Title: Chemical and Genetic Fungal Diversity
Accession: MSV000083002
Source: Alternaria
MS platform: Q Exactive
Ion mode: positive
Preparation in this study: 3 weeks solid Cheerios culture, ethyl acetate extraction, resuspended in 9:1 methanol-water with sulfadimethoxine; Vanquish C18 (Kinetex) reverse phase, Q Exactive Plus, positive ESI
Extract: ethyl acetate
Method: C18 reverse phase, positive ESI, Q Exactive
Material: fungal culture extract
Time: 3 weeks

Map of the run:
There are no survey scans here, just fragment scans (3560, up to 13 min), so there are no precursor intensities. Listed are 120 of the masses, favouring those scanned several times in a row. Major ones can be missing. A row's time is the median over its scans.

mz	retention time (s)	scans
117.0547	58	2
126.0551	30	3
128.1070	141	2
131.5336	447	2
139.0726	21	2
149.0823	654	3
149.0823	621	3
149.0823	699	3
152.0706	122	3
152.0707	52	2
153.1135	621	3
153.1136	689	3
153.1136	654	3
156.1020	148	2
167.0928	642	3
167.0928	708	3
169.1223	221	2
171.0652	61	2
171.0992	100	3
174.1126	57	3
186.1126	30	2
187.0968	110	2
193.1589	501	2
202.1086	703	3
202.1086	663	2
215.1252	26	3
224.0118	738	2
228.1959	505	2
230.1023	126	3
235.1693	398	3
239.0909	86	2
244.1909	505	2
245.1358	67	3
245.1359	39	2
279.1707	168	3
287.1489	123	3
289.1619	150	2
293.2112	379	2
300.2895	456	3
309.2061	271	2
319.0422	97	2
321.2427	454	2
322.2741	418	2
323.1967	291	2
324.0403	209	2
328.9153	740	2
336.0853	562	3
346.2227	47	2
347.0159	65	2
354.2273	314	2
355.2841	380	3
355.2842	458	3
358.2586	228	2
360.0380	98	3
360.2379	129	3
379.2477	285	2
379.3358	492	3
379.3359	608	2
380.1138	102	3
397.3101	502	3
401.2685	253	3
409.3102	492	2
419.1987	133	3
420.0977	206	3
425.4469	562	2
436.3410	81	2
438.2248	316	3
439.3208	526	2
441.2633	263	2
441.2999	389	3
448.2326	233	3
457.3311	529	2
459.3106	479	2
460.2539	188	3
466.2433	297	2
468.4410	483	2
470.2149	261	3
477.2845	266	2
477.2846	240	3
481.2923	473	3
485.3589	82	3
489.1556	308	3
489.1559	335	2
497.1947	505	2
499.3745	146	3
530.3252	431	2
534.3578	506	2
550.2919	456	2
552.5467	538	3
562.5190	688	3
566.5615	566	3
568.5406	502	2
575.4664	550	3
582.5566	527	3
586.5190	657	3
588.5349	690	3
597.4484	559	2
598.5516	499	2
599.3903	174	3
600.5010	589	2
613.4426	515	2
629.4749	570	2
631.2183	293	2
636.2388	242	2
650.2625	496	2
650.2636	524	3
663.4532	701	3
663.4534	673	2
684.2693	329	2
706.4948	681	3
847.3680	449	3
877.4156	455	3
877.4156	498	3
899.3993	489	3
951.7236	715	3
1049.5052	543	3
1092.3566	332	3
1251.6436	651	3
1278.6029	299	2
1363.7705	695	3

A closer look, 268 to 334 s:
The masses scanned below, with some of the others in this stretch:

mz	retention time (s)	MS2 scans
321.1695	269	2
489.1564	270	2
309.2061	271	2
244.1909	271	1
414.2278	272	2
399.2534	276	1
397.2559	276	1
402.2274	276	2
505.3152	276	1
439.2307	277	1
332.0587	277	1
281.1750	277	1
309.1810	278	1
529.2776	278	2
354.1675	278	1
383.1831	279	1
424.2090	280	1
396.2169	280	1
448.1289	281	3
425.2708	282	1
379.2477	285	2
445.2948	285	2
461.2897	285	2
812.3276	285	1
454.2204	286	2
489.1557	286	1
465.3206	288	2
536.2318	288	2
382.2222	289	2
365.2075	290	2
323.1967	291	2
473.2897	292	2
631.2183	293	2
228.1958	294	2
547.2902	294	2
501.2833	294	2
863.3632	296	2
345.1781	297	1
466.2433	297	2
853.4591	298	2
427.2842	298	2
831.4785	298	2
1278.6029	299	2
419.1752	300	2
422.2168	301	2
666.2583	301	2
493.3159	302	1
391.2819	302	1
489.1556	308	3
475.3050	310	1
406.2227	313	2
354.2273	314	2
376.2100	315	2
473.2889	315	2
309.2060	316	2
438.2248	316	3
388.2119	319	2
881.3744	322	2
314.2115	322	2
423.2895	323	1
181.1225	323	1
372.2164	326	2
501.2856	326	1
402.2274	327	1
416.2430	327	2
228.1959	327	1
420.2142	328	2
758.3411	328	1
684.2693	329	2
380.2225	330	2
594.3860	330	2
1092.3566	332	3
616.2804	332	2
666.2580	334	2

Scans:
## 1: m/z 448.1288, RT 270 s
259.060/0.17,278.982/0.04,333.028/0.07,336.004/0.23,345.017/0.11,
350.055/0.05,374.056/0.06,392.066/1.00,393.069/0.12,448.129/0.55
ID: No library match. Formula candidates: C18H28NO8P2+ 0.44. Neutral losses: C4H8 to 392.066.

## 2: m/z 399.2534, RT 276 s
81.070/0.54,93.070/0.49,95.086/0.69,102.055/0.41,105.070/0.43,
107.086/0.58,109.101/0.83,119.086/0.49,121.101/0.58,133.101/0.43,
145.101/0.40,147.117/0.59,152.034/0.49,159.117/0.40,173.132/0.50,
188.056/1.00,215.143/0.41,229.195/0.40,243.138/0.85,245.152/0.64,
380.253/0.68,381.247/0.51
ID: Composition C25H35O4+; not identified further. (p = 1.00).
Peak assignments:
  243.138 C16H19O2+
  229.195 C17H25+
  215.143 C15H19O+
  173.132 C13H17+
  159.117 C12H15+
  147.117 C11H15+
  145.101 C11H13+
  133.101 C10H13+
  119.086 C9H11+
  109.101 C8H13+
  107.086 C8H11+
  105.070 C8H9+
  95.086 C7H11+
  93.070 C7H9+
  81.070 C6H9+

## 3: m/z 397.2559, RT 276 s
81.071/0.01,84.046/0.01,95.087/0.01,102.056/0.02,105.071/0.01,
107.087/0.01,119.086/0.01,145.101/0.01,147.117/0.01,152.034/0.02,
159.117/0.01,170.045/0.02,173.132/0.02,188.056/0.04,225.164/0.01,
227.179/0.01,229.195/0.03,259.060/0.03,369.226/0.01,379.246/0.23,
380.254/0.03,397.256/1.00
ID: Best ion formula, uncertain: C20H38NaO6+. (p = 0.73).
Peak assignments:
  397.256 C20H38NaO6+ (precursor)
  379.246 C20H36NaO5+ (loss of H2O)
  229.195 C17H25+
  227.179 C17H23+
  225.164 C17H21+
  173.132 C13H17+
  159.117 C12H15+
  147.117 C11H15+
  145.101 C11H13+
  119.086 C9H11+

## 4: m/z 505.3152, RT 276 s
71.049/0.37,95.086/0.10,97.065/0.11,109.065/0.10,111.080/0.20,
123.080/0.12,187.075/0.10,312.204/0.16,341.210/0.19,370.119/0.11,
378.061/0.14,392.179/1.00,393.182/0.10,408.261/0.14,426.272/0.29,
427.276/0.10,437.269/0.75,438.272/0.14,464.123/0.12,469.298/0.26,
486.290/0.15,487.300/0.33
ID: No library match. No formula scored well. Low-mass fragments fit 123.080 C8H11O+, 111.080 C7H11O+, 109.065 C7H9O+, 97.065 C6H9O+, 95.086 C7H11+, 71.049 C4H7O+.

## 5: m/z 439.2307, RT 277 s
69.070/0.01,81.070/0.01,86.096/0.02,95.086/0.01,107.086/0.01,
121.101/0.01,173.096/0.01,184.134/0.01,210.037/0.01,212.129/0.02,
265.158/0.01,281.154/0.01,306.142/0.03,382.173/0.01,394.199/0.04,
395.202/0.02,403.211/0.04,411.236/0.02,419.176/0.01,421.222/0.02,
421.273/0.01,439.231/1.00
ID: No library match. No formula scored well. Neutral losses: CO to 411.236. Low-mass fragments fit 107.086 C8H11+, 95.086 C7H11+, 86.096 C5H12N+, 81.070 C6H9+, 69.070 C5H9+.

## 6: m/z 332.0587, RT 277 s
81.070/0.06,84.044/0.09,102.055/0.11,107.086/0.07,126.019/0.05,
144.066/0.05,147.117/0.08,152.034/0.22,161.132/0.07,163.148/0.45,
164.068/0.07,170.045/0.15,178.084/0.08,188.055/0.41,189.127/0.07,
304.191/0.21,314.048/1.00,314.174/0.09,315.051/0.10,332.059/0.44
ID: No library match. No formula scored well. Neutral losses: H2O to 314.048. Low-mass fragments fit 170.045 C7H8NO4+, 144.066 C6H10NO3+, 126.019 C5H4NO3+, 107.086 C8H11+, 102.055 C4H8NO2+, 84.044 C4H6NO+, 81.070 C6H9+.

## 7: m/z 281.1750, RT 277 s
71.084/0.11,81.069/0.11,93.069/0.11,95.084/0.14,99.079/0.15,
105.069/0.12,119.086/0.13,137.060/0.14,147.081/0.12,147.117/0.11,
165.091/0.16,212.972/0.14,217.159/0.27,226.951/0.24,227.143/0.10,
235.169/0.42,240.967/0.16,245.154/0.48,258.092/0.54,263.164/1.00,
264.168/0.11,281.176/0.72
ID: Ion C16H25O4+, likely [M+H]+ of C16H24O4; structure open. (p = 0.73).
Chance of each structure:
  47% CC1CCCC=CC2CC(O)CC2C(O)C=CC(=O)O1 as [M+H]+
  6% 13,14-dihydro-15-keto-tetranor Prostaglandin D2, CCCCCC(=O)CCC1C(=O)CC(O)C1CCC(=O)O as [M+H-H2O]+
  3% CCCCCC(O)C=CC1=C(CCC(=O)O)C(=O)CC1 as [M+H]+
  44% none of these
Peak assignments:
  281.176 C16H25O4+ (precursor)
  263.164 C16H23O3+ (loss of H2O)
  245.154 C16H21O2+ (loss of 2 H2O)
  235.169 C15H23O2+ (loss of CH2O2)
  227.143 C16H19O+ (loss of 3 H2O)
  217.159 C15H21O+ (loss of CH2O2 + H2O)
  165.091 C10H13O2+
  147.117 C11H15+
  147.081 C10H11O+
  137.060 C8H9O2+
  119.086 C9H11+

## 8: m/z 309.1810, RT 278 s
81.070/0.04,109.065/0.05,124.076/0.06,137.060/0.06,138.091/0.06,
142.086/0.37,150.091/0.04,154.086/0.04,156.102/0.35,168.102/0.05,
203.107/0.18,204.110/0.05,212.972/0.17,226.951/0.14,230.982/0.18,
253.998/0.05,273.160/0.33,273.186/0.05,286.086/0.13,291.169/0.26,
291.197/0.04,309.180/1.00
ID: Best ion formula, uncertain: C16H25N2O4+. (p = 0.59).
Peak assignments:
  309.180 C16H25N2O4+ (precursor)
  273.160 C16H21N2O2+ (loss of 2 H2O)
  203.107 C13H15O2+
  168.102 C9H14NO2+
  156.102 C8H14NO2+
  154.086 C8H12NO2+
  150.091 C9H12NO+
  142.086 C7H12NO2+
  138.091 C8H12NO+
  137.060 C8H9O2+
  124.076 C7H10NO+
  109.065 C7H9O+
  81.070 C6H9+

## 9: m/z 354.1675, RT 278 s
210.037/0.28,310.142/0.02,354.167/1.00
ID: Best ion formula, uncertain: C19H25NNaO4+. This ion alone may not settle the call.

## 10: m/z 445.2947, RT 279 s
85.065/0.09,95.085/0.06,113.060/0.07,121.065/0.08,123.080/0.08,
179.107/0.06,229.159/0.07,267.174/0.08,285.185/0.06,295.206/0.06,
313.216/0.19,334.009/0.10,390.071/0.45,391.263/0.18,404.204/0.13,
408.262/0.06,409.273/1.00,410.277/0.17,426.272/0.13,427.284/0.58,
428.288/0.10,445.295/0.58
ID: Ion C27H41O5+, likely [M+H]+ of C27H40O5; structure open. (p = 0.80).
Peak assignments:
  445.295 C27H41O5+ (precursor)
  427.284 C27H39O4+ (loss of H2O)
  409.273 C27H37O3+ (loss of 2 H2O)
  391.263 C27H35O2+ (loss of 3 H2O)
  313.216 C21H29O2+
  295.206 C21H27O+
  285.185 C19H25O2+
  267.174 C19H23O+
  229.159 C16H21O+
  179.107 C11H15O2+
  123.080 C8H11O+
  121.065 C8H9O+
  113.060 C6H9O2+
  95.085 C7H11+
  85.065 C5H9O+

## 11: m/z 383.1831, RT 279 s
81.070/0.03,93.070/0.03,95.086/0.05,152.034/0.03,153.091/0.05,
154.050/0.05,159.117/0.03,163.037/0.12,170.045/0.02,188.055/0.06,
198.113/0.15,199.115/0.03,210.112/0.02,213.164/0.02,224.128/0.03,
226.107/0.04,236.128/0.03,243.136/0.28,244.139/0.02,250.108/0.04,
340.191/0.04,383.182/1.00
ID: Ion C21H28NaO5+, likely [M+Na]+ of C21H28O5; structure open. (p = 0.99).
Peak assignments:
  383.182 C21H28NaO5+ (precursor)
  243.136 C14H20NaO2+
  213.164 C16H21+
  163.037 C7H8NaO3+
  159.117 C12H15+
  153.091 C9H13O2+
  95.086 C7H11+
  93.070 C7H9+
  81.070 C6H9+

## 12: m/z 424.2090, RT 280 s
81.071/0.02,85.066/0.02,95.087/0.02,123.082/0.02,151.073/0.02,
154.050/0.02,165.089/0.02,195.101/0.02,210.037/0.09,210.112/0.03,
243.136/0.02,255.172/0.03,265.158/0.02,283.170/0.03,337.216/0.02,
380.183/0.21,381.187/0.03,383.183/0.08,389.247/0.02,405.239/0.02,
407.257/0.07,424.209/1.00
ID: Ion C23H31NNaO5+, likely [M+Na]+ of C23H31NO5; structure open. This ion alone may not settle the call. (p = 0.90).
Peak assignments:
  424.209 C23H31NNaO5+ (precursor)
  383.183 C21H28NaO5+ (loss of C2H3N)
  380.183 C21H27NNaO4+ (loss of C2H4O)
  337.216 C23H29O2+ (loss of H2NNaO3)
  283.170 C19H23O2+
  265.158 C19H21O+
  255.172 C16H24NaO+
  243.136 C14H20NaO2+
  210.112 C11H16NO3+
  210.037 C7H9NNaO5+
  195.101 C11H15O3+
  165.089 C8H14NaO2+
  154.050 C7H8NO3+
  151.073 C7H12NaO2+

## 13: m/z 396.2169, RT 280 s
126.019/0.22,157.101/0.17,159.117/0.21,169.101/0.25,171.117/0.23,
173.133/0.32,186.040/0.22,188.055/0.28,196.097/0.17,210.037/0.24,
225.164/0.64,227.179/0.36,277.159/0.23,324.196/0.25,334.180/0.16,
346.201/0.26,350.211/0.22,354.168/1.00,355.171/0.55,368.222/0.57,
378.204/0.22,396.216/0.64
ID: Best ion formula, uncertain: C24H30NO4+. (p = 0.81).
Peak assignments:
  396.216 C24H30NO4+ (precursor)
  368.222 C23H30NO3+ (loss of CO)
  350.211 C23H28NO2+ (loss of CH2O2)
  346.201 C20H28NO4+ (loss of C4H2)
  334.180 C22H24NO2+ (loss of C2H6O2)
  324.196 C21H26NO2+ (loss of C3H4O2)
  277.159 C20H21O+
  227.179 C17H23+
  225.164 C17H21+
  196.097 C10H14NO3+
  173.133 C13H17+
  171.117 C13H15+
  169.101 C13H13+
  159.117 C12H15+
  157.101 C12H13+
  126.019 C5H4NO3+

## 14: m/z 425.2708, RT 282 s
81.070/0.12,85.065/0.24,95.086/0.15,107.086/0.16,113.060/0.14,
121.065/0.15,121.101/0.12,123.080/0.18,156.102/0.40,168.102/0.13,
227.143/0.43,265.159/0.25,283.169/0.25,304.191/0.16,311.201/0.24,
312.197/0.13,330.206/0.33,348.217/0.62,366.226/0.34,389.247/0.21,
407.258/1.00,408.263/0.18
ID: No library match. No formula scored well. Low-mass fragments fit 168.102 C9H14NO2+, 156.102 C8H14NO2+, 123.080 C8H11O+, 121.065 C8H9O+, 113.060 C6H9O2+, 107.086 C8H11+, 95.086 C7H11+, 85.065 C5H9O+, 81.070 C6H9+.

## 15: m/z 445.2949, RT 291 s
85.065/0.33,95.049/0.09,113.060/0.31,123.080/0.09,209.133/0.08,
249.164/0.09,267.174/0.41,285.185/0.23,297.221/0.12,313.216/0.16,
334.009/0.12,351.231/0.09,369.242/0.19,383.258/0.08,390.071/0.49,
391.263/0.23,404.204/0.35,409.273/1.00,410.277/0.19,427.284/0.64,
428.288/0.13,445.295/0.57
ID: Ion C27H41O5+, likely [M+H]+ of C27H40O5; structure open. (p = 0.80).
Peak assignments:
  445.295 C27H41O5+ (precursor)
  427.284 C27H39O4+ (loss of H2O)
  409.273 C27H37O3+ (loss of 2 H2O)
  391.263 C27H35O2+ (loss of 3 H2O)
  383.258 C25H35O3+ (loss of C2H6O2)
  369.242 C24H33O3+ (loss of C3H8O2)
  351.231 C24H31O2+
  313.216 C21H29O2+
  297.221 C21H29O+
  285.185 C19H25O2+
  267.174 C19H23O+
  209.133 C16H17+
  123.080 C8H11O+
  113.060 C6H9O2+
  95.049 C6H7O+
  85.065 C5H9O+

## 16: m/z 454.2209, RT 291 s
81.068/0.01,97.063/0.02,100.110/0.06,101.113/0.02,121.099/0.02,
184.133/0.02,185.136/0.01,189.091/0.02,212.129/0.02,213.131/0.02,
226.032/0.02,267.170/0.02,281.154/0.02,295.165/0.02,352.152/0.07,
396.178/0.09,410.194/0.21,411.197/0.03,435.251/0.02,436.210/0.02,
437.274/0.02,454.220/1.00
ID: Best ion formula, uncertain: C24H33NNaO6+. (p = 0.63).
Peak assignments:
  454.220 C24H33NNaO6+ (precursor)
  436.210 C24H31NNaO5+ (loss of H2O)
  410.194 C22H29NNaO5+ (loss of C2H4O)
  396.178 C21H27NNaO5+ (loss of C3H6O)
  352.152 C19H23NNaO4+
  281.154 C19H21O2+
  226.032 C7H9NNaO6+
  212.129 C11H18NO3+
  189.091 C12H13O2+
  184.133 C10H18NO2+
  97.063 C4H10NaO+

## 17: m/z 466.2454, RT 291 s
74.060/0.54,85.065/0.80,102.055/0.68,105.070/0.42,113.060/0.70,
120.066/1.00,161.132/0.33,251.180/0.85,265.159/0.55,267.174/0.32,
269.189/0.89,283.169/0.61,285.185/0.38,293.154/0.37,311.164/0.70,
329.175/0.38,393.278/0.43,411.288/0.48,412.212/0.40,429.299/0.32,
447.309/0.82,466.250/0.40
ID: Ion C24H36NO8+, likely [M+H]+ of C24H35NO8; structure open. (p = 0.88).
Peak assignments:
  412.212 C24H30NO5+ (loss of 3 H2O)
  329.175 C20H25O4+
  285.185 C19H25O2+
  283.169 C19H23O2+
  269.189 C19H25O+
  267.174 C19H23O+
  251.180 C19H23+
  161.132 C12H17+
  120.066 C4H10NO3+
  113.060 C6H9O2+
  105.070 C8H9+
  102.055 C4H8NO2+
  85.065 C5H9O+
  74.060 C3H8NO+

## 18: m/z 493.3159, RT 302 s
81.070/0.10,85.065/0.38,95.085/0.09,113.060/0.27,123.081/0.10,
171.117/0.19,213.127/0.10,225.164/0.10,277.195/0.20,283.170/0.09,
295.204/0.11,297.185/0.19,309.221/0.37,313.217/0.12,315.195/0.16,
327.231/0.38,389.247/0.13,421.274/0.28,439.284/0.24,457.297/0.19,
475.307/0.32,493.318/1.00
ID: Best ion formula, uncertain: C28H45O7+. (p = 0.70).
Peak assignments:
  493.318 C28H45O7+ (precursor)
  439.284 C28H39O4+ (loss of 3 H2O)
  421.274 C28H37O3+
  389.247 C27H33O2+
  327.231 C22H31O2+
  315.195 C20H27O3+
  313.217 C21H29O2+
  225.164 C17H21+
  213.127 C15H17O+
  171.117 C13H15+
  123.081 C8H11O+
  113.060 C6H9O2+
  95.085 C7H11+
  85.065 C5H9O+
  81.070 C6H9+

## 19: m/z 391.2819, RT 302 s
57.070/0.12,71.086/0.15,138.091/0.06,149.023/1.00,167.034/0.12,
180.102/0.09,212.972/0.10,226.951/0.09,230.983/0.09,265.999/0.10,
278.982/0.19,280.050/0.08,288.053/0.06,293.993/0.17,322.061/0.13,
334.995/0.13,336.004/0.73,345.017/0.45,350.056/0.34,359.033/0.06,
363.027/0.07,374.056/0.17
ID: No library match. No formula scored well. Low-mass fragments fit 138.091 C8H12NO+, 71.086 C5H11+, 57.070 C4H9+.

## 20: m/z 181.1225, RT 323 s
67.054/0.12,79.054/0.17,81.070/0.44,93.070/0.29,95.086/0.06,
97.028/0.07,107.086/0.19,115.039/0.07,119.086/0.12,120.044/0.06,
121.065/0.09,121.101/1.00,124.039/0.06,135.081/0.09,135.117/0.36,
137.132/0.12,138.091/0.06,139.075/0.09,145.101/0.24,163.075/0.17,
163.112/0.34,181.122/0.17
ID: Ion C11H17O2+, likely [M+H]+ of C11H16O2; structure open. (p = 0.83).
Peak assignments:
  181.122 C11H17O2+ (precursor)
  163.112 C11H15O+ (loss of H2O)
  145.101 C11H13+ (loss of 2 H2O)
  139.075 C8H11O2+ (loss of C3H6)
  137.132 C10H17+ (loss of CO2)
  135.117 C10H15+ (loss of CH2O2)
  135.081 C9H11O+ (loss of C2H6O)
  121.065 C8H9O+ (loss of C3H8O)
  119.086 C9H11+ (loss of C2H6O2)
  107.086 C8H11+ (loss of C3H6O2)
  97.028 C5H5O2+ (loss of C6H12)
  95.086 C7H11+ (loss of C4H6O2)
  93.070 C7H9+ (loss of C4H8O2)
  81.070 C6H9+
  79.054 C6H7+
  67.054 C5H7+

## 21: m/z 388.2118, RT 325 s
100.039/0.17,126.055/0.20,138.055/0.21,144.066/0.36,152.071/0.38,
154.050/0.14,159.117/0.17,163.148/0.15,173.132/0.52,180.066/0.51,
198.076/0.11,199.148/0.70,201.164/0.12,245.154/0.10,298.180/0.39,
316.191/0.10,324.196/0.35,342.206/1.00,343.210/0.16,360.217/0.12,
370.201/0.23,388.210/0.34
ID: Composition C22H30NO5+; not identified further. (p = 1.00).
Peak assignments:
  388.210 C22H30NO5+ (precursor)
  370.201 C22H28NO4+ (loss of H2O)
  360.217 C21H30NO4+ (loss of CO)
  342.206 C21H28NO3+ (loss of CH2O2)
  324.196 C21H26NO2+ (loss of CH2O2 + H2O)
  316.191 C19H26NO3+ (loss of C3H4O2)
  298.180 C19H24NO2+ (loss of C3H6O3)
  245.154 C16H21O2+
  201.164 C15H21+
  199.148 C15H19+
  198.076 C9H12NO4+
  180.066 C9H10NO3+
  173.132 C13H17+
  163.148 C12H19+
  159.117 C12H15+
  154.050 C7H8NO3+
  152.071 C8H10NO2+
  144.066 C6H10NO3+
  138.055 C7H8NO2+
  126.055 C6H8NO2+
  100.039 C4H6NO2+

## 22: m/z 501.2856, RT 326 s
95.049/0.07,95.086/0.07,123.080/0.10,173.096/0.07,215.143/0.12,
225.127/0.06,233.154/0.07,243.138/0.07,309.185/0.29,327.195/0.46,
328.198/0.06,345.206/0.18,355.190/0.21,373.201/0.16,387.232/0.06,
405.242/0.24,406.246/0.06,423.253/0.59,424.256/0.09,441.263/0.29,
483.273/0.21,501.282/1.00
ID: Composition C29H41O7+; not identified further. (p = 0.95).
Peak assignments:
  501.282 C29H41O7+ (precursor)
  483.273 C29H39O6+ (loss of H2O)
  441.263 C27H37O5+ (loss of C2H4O2)
  423.253 C27H35O4+ (loss of C2H6O3)
  405.242 C27H33O3+
  387.232 C27H31O2+
  373.201 C22H29O5+
  355.190 C22H27O4+
  345.206 C21H29O4+
  327.195 C21H27O3+
  309.185 C21H25O2+
  243.138 C16H19O2+
  233.154 C15H21O2+
  225.127 C16H17O+
  215.143 C15H19O+
  173.096 C12H13O+
  123.080 C8H11O+
  95.086 C7H11+
  95.049 C6H7O+

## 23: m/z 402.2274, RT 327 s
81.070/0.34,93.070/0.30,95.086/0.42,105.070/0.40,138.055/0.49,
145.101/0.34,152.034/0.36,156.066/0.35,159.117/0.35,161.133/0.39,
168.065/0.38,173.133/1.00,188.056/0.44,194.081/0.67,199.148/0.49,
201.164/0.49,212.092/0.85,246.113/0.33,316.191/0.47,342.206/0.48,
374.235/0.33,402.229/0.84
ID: Composition C23H32NO5+; not identified further. (p = 0.96).
Peak assignments:
  402.229 C23H32NO5+ (precursor)
  342.206 C21H28NO3+ (loss of C2H4O2)
  316.191 C19H26NO3+ (loss of C4H6O2)
  246.113 C14H16NO3+
  212.092 C10H14NO4+
  201.164 C15H21+
  199.148 C15H19+
  194.081 C10H12NO3+
  188.056 C7H10NO5+
  173.133 C13H17+
  168.065 C8H10NO3+
  161.133 C12H17+
  159.117 C12H15+
  156.066 C7H10NO3+
  152.034 C7H6NO3+
  145.101 C11H13+
  138.055 C7H8NO2+
  105.070 C8H9+
  95.086 C7H11+
  93.070 C7H9+
  81.070 C6H9+

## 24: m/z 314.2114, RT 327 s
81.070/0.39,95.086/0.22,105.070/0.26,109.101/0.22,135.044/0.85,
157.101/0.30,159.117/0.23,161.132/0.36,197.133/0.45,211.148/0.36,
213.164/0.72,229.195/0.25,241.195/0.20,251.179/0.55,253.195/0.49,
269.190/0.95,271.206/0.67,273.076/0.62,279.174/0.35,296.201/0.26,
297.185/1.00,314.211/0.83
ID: Composition C20H28NO2+; not identified further. (p = 0.97).
Peak assignments:
  314.211 C20H28NO2+ (precursor)
  297.185 C20H25O2+ (loss of NH3)
  296.201 C20H26NO+ (loss of H2O)
  279.174 C20H23O+ (loss of H2O + NH3)
  271.206 C19H27O+ (loss of HNCO)
  269.190 C19H25O+ (loss of CH3NO)
  253.195 C19H25+ (loss of CH3NO2)
  251.179 C19H23+ (loss of CH5NO2)
  241.195 C18H25+ (loss of C2H3NO2)
  229.195 C17H25+ (loss of C3H3NO2)
  213.164 C16H21+
  211.148 C16H19+
  197.133 C15H17+
  161.132 C12H17+
  159.117 C12H15+
  157.101 C12H13+
  135.044 C8H7O2+
  109.101 C8H13+
  105.070 C8H9+
  95.086 C7H11+
  81.070 C6H9+

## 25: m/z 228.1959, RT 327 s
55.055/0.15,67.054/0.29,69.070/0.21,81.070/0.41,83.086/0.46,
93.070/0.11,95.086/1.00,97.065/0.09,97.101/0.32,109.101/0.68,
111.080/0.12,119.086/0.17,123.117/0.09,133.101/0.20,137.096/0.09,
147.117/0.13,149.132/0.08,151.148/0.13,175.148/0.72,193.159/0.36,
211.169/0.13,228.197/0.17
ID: Composition C13H26NO2+; not identified further. (p = 1.00).
Peak assignments:
  228.197 C13H26NO2+ (precursor)
  211.169 C13H23O2+ (loss of NH3)
  193.159 C13H21O+ (loss of H2O + NH3)
  175.148 C13H19+ (loss of 2 H2O + NH3)
  151.148 C11H19+ (loss of C2H7NO2)
  149.132 C11H17+
  147.117 C11H15+
  133.101 C10H13+
  123.117 C9H15+
  119.086 C9H11+
  111.080 C7H11O+
  109.101 C8H13+
  97.101 C7H13+
  97.065 C6H9O+
  95.086 C7H11+
  93.070 C7H9+
  83.086 C6H11+
  81.070 C6H9+
  69.070 C5H9+
  67.054 C5H7+
  55.055 C4H7+

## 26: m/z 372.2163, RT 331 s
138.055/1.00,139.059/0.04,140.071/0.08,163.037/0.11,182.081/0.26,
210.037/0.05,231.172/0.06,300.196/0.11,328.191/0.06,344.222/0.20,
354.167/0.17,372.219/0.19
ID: Composition C22H30NO4+; not identified further. (p = 0.95).
Peak assignments:
  372.219 C22H30NO4+ (precursor)
  344.222 C21H30NO3+ (loss of CO)
  328.191 C20H26NO3+ (loss of C2H4O)
  300.196 C19H26NO2+ (loss of C3H4O2)
  182.081 C9H12NO3+
  140.071 C7H10NO2+
  138.055 C7H8NO2+

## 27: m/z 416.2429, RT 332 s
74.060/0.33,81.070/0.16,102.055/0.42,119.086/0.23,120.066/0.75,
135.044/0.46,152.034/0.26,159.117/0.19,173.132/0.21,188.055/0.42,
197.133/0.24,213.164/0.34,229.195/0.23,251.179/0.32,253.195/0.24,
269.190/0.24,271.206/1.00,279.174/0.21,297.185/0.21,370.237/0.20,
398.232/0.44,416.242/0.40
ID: Composition C24H34NO5+; not identified further. (p = 0.99).
Peak assignments:
  416.242 C24H34NO5+ (precursor)
  398.232 C24H32NO4+ (loss of H2O)
  370.237 C23H32NO3+ (loss of CH2O2)
  297.185 C20H25O2+
  279.174 C20H23O+
  271.206 C19H27O+
  269.190 C19H25O+
  253.195 C19H25+
  251.179 C19H23+
  229.195 C17H25+
  213.164 C16H21+
  197.133 C15H17+
  188.055 C7H10NO5+
  173.132 C13H17+
  159.117 C12H15+
  152.034 C7H6NO3+
  135.044 C8H7O2+
  120.066 C4H10NO3+
  119.086 C9H11+
  102.055 C4H8NO2+
  81.070 C6H9+
  74.060 C3H8NO+

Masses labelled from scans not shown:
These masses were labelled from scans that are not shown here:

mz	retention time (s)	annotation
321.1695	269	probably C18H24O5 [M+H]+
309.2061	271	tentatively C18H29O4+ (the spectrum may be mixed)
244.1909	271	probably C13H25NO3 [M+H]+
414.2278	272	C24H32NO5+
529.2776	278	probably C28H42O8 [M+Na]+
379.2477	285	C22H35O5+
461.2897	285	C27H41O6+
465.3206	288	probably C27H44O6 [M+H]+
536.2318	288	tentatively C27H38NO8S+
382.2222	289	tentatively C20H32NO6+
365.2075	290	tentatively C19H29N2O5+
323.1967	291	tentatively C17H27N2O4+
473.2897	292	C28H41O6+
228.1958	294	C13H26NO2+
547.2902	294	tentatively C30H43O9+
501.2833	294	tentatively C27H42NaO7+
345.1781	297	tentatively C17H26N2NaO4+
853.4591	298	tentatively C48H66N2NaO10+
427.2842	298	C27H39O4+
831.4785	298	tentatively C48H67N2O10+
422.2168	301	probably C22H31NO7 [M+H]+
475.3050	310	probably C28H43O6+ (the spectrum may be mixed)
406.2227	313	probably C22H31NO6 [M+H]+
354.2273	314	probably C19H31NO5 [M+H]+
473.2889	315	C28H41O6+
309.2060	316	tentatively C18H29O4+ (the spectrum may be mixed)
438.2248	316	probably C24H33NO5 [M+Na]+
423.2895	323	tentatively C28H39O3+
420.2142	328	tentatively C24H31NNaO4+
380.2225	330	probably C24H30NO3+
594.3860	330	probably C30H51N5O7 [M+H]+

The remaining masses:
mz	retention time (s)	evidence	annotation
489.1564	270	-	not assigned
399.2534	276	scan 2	C25H35O4+
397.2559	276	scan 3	tentatively C20H38NaO6+
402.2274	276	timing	probably [M+H]+ of the molecule that gives 424.2090 (C23H31NO5)
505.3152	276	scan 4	not assigned
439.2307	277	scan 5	not assigned
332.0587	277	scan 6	not assigned
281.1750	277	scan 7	probably C16H24O4 [M+H]+
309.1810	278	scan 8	tentatively C16H25N2O4+
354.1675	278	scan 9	tentatively C19H25NNaO4+
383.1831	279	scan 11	probably C21H28O5 [M+Na]+
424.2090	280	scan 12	probably C23H31NO5 [M+Na]+
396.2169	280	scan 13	tentatively C24H30NO4+
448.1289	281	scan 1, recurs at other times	not assigned (perhaps background, or a peak's tail)
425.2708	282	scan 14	not assigned
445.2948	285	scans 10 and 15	probably C27H40O5 [M+H]+
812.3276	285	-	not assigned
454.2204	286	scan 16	tentatively C24H33NNaO6+
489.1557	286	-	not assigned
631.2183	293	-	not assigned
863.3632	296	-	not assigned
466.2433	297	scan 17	probably C24H35NO8 [M+H]+
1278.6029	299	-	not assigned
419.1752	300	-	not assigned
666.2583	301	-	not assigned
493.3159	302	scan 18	tentatively C28H45O7+
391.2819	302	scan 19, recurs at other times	not assigned (perhaps background, or a peak's tail)
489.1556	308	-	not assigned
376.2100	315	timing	probably [M+Na]+ of the molecule that gives 354.2273 (C19H31NO5)
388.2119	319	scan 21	C22H30NO5+
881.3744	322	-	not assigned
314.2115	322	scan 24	C20H28NO2+
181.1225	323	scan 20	probably C11H16O2 [M+H]+
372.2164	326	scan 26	C22H30NO4+
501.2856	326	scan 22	C29H41O7+
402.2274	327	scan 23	C23H32NO5+
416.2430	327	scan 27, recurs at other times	C24H34NO5+ (perhaps background, or a peak's tail)
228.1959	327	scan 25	C13H26NO2+
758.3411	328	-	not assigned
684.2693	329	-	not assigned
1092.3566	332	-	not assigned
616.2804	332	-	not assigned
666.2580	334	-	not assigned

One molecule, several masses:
- At 280 s, 2 masses probably come from one molecule, C23H31NO5: 424.2090 [M+Na]+ and 402.2274 [M+H]+.
- At 314 s, 2 masses probably come from one molecule, C19H31NO5: 354.2273 [M+H]+ and 376.2100 [M+Na]+.